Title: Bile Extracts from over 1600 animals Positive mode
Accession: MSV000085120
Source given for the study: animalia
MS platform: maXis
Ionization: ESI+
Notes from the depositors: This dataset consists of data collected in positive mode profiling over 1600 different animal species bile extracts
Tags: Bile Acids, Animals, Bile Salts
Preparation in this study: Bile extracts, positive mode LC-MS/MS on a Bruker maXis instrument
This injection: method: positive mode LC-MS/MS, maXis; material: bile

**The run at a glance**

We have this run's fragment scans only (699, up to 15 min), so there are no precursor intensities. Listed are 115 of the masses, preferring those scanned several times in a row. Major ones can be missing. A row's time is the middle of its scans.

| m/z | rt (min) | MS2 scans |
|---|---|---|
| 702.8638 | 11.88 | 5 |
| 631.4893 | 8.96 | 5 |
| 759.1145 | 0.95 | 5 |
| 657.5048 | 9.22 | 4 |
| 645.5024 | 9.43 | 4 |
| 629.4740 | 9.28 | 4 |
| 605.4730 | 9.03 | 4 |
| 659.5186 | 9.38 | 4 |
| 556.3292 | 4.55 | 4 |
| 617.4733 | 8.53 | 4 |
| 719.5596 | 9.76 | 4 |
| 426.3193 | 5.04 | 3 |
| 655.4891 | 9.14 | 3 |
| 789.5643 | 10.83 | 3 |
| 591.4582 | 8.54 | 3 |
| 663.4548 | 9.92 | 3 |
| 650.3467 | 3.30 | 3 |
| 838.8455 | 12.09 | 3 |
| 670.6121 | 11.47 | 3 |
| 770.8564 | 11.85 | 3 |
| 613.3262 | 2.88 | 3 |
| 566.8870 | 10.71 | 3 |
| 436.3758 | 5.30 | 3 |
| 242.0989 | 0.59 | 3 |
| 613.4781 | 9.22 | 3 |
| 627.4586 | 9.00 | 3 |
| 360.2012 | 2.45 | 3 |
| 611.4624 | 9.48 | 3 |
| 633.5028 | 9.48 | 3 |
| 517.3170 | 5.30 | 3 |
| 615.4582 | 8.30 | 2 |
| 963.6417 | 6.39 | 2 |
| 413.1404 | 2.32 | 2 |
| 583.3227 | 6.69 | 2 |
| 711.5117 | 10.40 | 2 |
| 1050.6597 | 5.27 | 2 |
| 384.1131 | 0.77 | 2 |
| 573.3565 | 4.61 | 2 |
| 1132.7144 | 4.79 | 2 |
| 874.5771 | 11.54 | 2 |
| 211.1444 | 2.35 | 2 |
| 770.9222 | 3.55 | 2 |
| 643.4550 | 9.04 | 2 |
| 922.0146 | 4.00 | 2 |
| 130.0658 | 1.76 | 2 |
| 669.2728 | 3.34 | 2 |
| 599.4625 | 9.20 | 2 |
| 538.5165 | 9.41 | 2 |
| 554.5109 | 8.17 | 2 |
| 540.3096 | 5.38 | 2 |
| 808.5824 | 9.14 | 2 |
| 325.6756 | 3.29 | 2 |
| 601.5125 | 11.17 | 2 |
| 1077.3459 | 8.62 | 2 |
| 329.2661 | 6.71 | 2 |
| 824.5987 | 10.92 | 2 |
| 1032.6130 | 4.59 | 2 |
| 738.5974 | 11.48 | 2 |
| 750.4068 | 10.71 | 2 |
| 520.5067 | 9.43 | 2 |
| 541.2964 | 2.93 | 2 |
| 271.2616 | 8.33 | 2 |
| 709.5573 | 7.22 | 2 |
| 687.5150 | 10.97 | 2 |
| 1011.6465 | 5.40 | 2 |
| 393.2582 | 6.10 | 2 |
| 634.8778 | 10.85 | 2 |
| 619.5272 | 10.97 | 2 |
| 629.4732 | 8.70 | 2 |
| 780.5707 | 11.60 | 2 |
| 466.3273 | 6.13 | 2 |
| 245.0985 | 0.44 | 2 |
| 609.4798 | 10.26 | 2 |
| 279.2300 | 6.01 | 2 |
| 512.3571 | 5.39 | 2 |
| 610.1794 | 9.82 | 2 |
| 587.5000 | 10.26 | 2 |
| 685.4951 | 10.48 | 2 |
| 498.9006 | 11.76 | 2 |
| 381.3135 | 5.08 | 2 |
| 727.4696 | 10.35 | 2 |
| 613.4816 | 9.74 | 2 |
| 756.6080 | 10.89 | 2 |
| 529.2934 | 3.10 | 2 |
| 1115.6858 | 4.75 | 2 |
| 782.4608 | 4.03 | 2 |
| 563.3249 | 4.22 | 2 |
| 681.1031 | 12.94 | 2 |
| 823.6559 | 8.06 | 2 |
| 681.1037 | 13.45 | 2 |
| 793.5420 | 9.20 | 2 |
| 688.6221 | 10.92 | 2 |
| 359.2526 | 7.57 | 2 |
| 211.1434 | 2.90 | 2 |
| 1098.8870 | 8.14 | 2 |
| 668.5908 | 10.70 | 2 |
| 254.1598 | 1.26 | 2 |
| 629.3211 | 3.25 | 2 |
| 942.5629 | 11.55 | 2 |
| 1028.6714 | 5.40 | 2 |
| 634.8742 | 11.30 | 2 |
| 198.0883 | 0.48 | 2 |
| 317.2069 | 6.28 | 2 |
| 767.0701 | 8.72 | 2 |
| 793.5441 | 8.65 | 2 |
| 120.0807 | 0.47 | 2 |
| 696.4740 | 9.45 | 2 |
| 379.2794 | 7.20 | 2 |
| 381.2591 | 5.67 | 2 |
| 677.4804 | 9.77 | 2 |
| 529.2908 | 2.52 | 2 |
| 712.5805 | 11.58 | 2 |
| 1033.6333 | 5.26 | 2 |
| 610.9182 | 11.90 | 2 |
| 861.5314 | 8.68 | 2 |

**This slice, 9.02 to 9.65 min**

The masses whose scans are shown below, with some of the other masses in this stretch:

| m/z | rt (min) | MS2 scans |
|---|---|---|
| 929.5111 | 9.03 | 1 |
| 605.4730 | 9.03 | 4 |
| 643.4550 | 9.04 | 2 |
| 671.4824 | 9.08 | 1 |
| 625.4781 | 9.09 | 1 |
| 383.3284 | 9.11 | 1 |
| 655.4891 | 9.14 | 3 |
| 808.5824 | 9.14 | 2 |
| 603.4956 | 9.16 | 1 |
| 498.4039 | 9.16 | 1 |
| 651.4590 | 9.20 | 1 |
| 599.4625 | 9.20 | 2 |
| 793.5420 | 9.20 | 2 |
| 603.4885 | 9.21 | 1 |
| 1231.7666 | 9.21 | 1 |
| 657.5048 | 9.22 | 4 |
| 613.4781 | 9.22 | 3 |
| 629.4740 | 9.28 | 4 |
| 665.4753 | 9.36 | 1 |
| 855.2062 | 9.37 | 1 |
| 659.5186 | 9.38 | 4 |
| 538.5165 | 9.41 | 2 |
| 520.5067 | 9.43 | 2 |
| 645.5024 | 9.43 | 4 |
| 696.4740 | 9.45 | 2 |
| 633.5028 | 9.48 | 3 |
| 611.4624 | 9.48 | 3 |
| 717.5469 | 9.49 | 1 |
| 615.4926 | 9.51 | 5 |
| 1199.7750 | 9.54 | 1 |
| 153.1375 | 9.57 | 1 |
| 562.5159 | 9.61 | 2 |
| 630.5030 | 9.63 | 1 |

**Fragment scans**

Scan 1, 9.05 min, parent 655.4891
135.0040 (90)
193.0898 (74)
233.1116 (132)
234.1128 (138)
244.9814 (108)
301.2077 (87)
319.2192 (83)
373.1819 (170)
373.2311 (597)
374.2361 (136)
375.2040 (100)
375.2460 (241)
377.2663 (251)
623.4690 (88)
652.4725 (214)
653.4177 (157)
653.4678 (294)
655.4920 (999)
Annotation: Ion formula probably C39H68NaO6+. This scan alone may not settle the call.

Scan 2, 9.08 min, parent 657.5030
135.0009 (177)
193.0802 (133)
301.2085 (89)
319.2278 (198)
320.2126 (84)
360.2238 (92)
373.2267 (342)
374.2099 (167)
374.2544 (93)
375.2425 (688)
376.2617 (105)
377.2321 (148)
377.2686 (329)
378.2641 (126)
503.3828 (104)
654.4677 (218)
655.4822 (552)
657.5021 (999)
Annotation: Ion formula C39H70NaO6+; adduct and structure open. This scan alone may not settle the call.

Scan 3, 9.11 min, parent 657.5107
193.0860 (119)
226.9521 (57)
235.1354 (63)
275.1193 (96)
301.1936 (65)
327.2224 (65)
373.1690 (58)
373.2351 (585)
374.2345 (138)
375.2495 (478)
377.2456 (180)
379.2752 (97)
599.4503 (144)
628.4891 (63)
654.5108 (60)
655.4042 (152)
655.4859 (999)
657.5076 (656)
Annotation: Ion formula probably C39H70NaO6+. This scan alone may not settle the call.

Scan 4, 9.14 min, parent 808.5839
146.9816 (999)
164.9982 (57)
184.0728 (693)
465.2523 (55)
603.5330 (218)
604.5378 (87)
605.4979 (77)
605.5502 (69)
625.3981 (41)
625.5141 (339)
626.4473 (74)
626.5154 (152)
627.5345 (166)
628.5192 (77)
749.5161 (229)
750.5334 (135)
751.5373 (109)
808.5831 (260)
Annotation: Ion formula C46H83NO8P+; adduct and structure open. Estimated probability 0.93. Likely class: Glycerophospholipids.
Peak assignments:
  808.5831 C46H83NO8P+ precursor
  749.5161 C43H74O8P+ loss of C3H9N
  627.5345 C41H71O4+ loss of C5H12NO4P
  626.4473 C35H65NO6P+ loss of C11H18O2
  605.5502 C39H73O4+
  603.5330 C39H71O4+
  184.0728 C5H15NO4P+

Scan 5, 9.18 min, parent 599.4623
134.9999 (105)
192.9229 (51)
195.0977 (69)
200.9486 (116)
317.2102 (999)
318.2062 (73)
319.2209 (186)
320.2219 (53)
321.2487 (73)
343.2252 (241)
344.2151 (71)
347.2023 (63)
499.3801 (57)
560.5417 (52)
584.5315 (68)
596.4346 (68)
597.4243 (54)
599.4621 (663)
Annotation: Ion formula probably C38H63O5+. This scan alone may not settle the call. Estimated probability 0.73.
Peak assignments:
  599.4621 C38H63O5+ precursor
  499.3801 C32H51O4+ loss of C6H12O
  343.2252 C22H31O3+
  317.2102 C20H29O3+

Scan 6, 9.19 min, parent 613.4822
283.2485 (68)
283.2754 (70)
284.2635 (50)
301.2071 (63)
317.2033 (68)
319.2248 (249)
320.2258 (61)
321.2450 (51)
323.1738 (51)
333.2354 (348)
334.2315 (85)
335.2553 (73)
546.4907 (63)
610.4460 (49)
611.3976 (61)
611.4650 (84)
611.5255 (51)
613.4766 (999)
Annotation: Ion formula probably C39H65O5+. This scan alone may not settle the call.

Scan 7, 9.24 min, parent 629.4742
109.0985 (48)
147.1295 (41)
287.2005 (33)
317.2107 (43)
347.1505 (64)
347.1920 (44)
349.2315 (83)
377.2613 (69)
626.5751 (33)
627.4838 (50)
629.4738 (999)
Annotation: Ion formula probably C37H66NaO6+. This scan alone may not settle the call.

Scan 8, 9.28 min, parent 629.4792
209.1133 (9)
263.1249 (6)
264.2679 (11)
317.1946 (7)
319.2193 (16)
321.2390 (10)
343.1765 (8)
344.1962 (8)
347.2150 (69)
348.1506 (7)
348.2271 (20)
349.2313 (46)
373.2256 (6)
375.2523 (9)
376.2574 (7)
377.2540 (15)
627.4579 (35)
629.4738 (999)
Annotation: Formula only (level 4): C33H62F2N6OS, [M+H]+.
Peak assignments:
  629.4738 C33H63F2N6OS+ precursor
  377.2540 C18H35F2N4S+
  375.2523 C21H37F2OS+
  373.2256 C18H31F2N4S+
  348.2271 C17H32F2N3S+
  264.2679 C18H34N+

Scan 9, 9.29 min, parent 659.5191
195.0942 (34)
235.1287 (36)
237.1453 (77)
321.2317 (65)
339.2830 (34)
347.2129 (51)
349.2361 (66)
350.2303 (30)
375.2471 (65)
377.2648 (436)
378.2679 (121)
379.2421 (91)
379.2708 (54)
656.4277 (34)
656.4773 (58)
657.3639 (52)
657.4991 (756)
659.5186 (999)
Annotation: Ion formula probably C39H72NaO6+. This scan alone may not settle the call.

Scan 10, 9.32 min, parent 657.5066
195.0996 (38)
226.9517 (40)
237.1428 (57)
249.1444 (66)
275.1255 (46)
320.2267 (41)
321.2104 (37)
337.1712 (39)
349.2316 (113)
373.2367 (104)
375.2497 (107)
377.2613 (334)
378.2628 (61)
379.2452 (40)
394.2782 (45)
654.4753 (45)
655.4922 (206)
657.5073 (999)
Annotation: Ion formula probably C39H70NaO6+. This scan alone may not settle the call.

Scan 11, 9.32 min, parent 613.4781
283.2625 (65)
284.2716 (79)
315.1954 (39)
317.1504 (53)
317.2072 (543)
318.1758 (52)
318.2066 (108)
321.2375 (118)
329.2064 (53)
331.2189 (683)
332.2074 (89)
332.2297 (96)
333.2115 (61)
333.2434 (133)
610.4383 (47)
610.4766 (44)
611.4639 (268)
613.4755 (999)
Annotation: Ion formula probably C39H65O5+. This scan alone may not settle the call. Much of the strong signal is not assigned to this ion.

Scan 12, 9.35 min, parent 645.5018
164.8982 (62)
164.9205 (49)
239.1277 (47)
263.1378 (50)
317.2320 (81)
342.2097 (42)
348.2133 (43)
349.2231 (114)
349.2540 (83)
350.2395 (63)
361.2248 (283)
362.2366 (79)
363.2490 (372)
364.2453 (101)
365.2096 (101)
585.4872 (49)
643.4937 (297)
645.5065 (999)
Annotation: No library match. Ranked ion formulas (unconfirmed): C35H69N2O8+, score 0.14.

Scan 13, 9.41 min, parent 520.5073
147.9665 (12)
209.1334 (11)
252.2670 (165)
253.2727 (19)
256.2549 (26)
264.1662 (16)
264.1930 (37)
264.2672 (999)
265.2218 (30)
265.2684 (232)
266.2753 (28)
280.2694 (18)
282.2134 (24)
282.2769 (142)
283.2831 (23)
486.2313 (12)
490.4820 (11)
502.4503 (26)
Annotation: ceramide; Cer 18:1;O2/16:0; C34H67NO3; [M+H-H2O]+.
Peak assignments:
  282.2769 C18H36NO+
  264.2672 C18H34N+
  252.2670 C17H34N+

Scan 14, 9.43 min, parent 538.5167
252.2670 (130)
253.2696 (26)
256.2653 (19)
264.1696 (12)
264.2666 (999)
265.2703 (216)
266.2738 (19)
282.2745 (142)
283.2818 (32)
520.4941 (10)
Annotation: Appears at about the same time as scan 13, and together they fit one molecule, C34H67NO3, as [M+H-H2O]+ there and [M+H]+ here. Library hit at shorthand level: Cer 18:1;O2/16:0 | C34H67NO3 | [M+H]+.
Peak assignments:
  264.2666 C18H34N+
  256.2653 C16H34NO+
  252.2670 C17H34N+

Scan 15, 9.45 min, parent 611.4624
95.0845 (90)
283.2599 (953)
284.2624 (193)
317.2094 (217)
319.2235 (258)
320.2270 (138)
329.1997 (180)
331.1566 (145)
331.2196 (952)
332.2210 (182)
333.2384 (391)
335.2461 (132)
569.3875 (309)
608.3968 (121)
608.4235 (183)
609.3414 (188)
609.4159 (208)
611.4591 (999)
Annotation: Ion formula probably C37H64NaO5+. This scan alone may not settle the call.

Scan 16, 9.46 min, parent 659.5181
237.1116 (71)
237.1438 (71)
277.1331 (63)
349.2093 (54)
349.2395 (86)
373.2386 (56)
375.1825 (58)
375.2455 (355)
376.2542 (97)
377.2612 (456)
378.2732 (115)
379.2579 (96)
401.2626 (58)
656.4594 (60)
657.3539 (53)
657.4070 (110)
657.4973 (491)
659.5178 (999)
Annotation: Ion formula probably C39H72NaO6+. This scan alone may not settle the call.

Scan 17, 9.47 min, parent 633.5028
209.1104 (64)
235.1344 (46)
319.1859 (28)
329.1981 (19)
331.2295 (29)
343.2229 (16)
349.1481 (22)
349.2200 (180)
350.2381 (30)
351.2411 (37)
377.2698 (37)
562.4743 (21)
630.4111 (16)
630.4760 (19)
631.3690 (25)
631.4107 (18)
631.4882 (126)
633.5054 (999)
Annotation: A weak lead: HexCer 28:1;O2, C34H65NO8, [M+NH4]+. This scan alone may not settle the call. Estimated probability 0.69.
Peak assignments:
  633.5054 C34H69N2O8+ precursor
  351.2411 C17H35O7+
  349.2200 C17H33O7+
  319.1859 C14H27N2O6+
  235.1344 C14H19O3+

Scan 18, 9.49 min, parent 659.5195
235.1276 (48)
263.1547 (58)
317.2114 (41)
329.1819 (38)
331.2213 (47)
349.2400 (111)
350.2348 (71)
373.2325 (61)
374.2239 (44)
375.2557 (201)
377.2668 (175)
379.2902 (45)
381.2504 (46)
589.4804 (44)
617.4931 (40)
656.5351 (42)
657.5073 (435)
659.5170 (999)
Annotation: Ion formula probably C39H72NaO6+. This scan alone may not settle the call.

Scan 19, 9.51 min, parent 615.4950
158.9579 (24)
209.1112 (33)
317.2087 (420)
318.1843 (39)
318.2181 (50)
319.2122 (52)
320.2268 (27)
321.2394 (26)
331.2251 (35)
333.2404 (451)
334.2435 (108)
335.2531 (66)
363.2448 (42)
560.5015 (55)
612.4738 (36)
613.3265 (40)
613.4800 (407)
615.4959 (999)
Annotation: Ion formula probably C39H67O5+. Estimated probability 0.54.
Peak assignments:
  615.4959 C39H67O5+ precursor
  333.2404 C21H33O3+
  331.2251 C21H31O3+
  321.2394 C20H33O3+
  317.2087 C20H29O3+

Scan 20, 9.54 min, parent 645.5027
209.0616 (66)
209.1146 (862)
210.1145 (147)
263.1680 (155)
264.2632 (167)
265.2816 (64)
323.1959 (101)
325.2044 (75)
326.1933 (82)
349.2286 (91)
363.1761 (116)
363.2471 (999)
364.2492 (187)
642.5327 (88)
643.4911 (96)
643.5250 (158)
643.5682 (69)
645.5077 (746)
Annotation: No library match. Ranked ion formulas (unconfirmed): C35H69N2O8+, score 0.09.

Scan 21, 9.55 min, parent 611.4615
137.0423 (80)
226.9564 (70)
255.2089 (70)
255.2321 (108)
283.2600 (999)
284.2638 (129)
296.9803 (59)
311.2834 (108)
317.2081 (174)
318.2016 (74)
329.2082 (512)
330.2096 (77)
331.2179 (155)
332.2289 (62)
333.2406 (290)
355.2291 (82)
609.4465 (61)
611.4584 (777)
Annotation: Ion formula probably C37H64NaO5+.
Peak assignments:
  611.4584 C37H64NaO5+ precursor
  283.2600 C18H35O2+
  255.2321 C16H31O2+

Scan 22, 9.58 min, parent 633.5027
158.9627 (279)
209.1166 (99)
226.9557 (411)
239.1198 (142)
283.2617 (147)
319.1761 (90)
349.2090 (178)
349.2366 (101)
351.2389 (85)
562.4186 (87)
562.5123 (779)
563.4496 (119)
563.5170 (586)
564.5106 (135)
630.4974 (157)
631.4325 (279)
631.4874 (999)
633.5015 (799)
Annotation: Ion formula probably C34H69N2O8+. This scan alone may not settle the call.

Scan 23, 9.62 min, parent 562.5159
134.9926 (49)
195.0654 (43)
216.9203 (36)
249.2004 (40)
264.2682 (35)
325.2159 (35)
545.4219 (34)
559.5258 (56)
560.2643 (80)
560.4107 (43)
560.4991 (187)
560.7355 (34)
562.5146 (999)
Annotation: Ion formula probably C36H68NO3+. This scan alone may not settle the call.

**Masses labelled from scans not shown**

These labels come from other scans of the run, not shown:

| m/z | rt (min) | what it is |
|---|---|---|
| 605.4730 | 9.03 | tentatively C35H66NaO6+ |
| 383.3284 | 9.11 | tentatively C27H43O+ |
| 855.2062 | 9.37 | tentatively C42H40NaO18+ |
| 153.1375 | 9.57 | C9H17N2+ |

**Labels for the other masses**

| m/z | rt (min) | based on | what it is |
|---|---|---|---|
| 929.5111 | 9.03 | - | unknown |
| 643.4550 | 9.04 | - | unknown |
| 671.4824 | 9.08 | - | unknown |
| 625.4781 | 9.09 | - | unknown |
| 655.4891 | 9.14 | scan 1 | tentatively C39H68NaO6+ |
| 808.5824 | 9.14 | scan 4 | C46H83NO8P+ |
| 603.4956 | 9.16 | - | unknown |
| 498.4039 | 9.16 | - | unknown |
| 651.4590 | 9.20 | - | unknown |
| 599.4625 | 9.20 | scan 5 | tentatively C38H63O5+ |
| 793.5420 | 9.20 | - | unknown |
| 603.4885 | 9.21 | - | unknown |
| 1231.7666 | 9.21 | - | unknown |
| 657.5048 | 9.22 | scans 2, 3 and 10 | probably C39H70NaO6+ |
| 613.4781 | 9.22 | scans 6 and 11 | tentatively C39H65O5+ |
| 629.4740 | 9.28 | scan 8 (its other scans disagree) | probably C33H62F2N6OS [M+H]+ |
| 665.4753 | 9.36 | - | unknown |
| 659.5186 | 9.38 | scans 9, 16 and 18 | tentatively C39H72NaO6+ |
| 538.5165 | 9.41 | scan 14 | putatively Cer 18:1;O2/16:0, C34H67NO3 [M+H]+ |
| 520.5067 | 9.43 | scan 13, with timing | probably [M+H-H2O]+ of the molecule that gives 538.5165 (putatively Cer 18:1;O2/16:0) |
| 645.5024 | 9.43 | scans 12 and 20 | unknown |
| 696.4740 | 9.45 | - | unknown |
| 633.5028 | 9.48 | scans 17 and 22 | tentatively HexCer 28:1;O2, C34H65NO8 [M+NH4]+ |
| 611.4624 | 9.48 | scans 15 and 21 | tentatively C37H64NaO5+ |
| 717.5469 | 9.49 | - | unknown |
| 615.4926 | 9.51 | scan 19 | tentatively C39H67O5+ |
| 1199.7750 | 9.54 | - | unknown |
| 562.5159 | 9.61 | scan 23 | tentatively C36H68NO3+ |
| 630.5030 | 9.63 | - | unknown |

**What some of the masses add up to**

- At 9.41 min, 2 masses probably come from one molecule, putatively Cer 18:1;O2/16:0 (C34H67NO3): 538.5165 [M+H]+ and 520.5067 [M+H-H2O]+.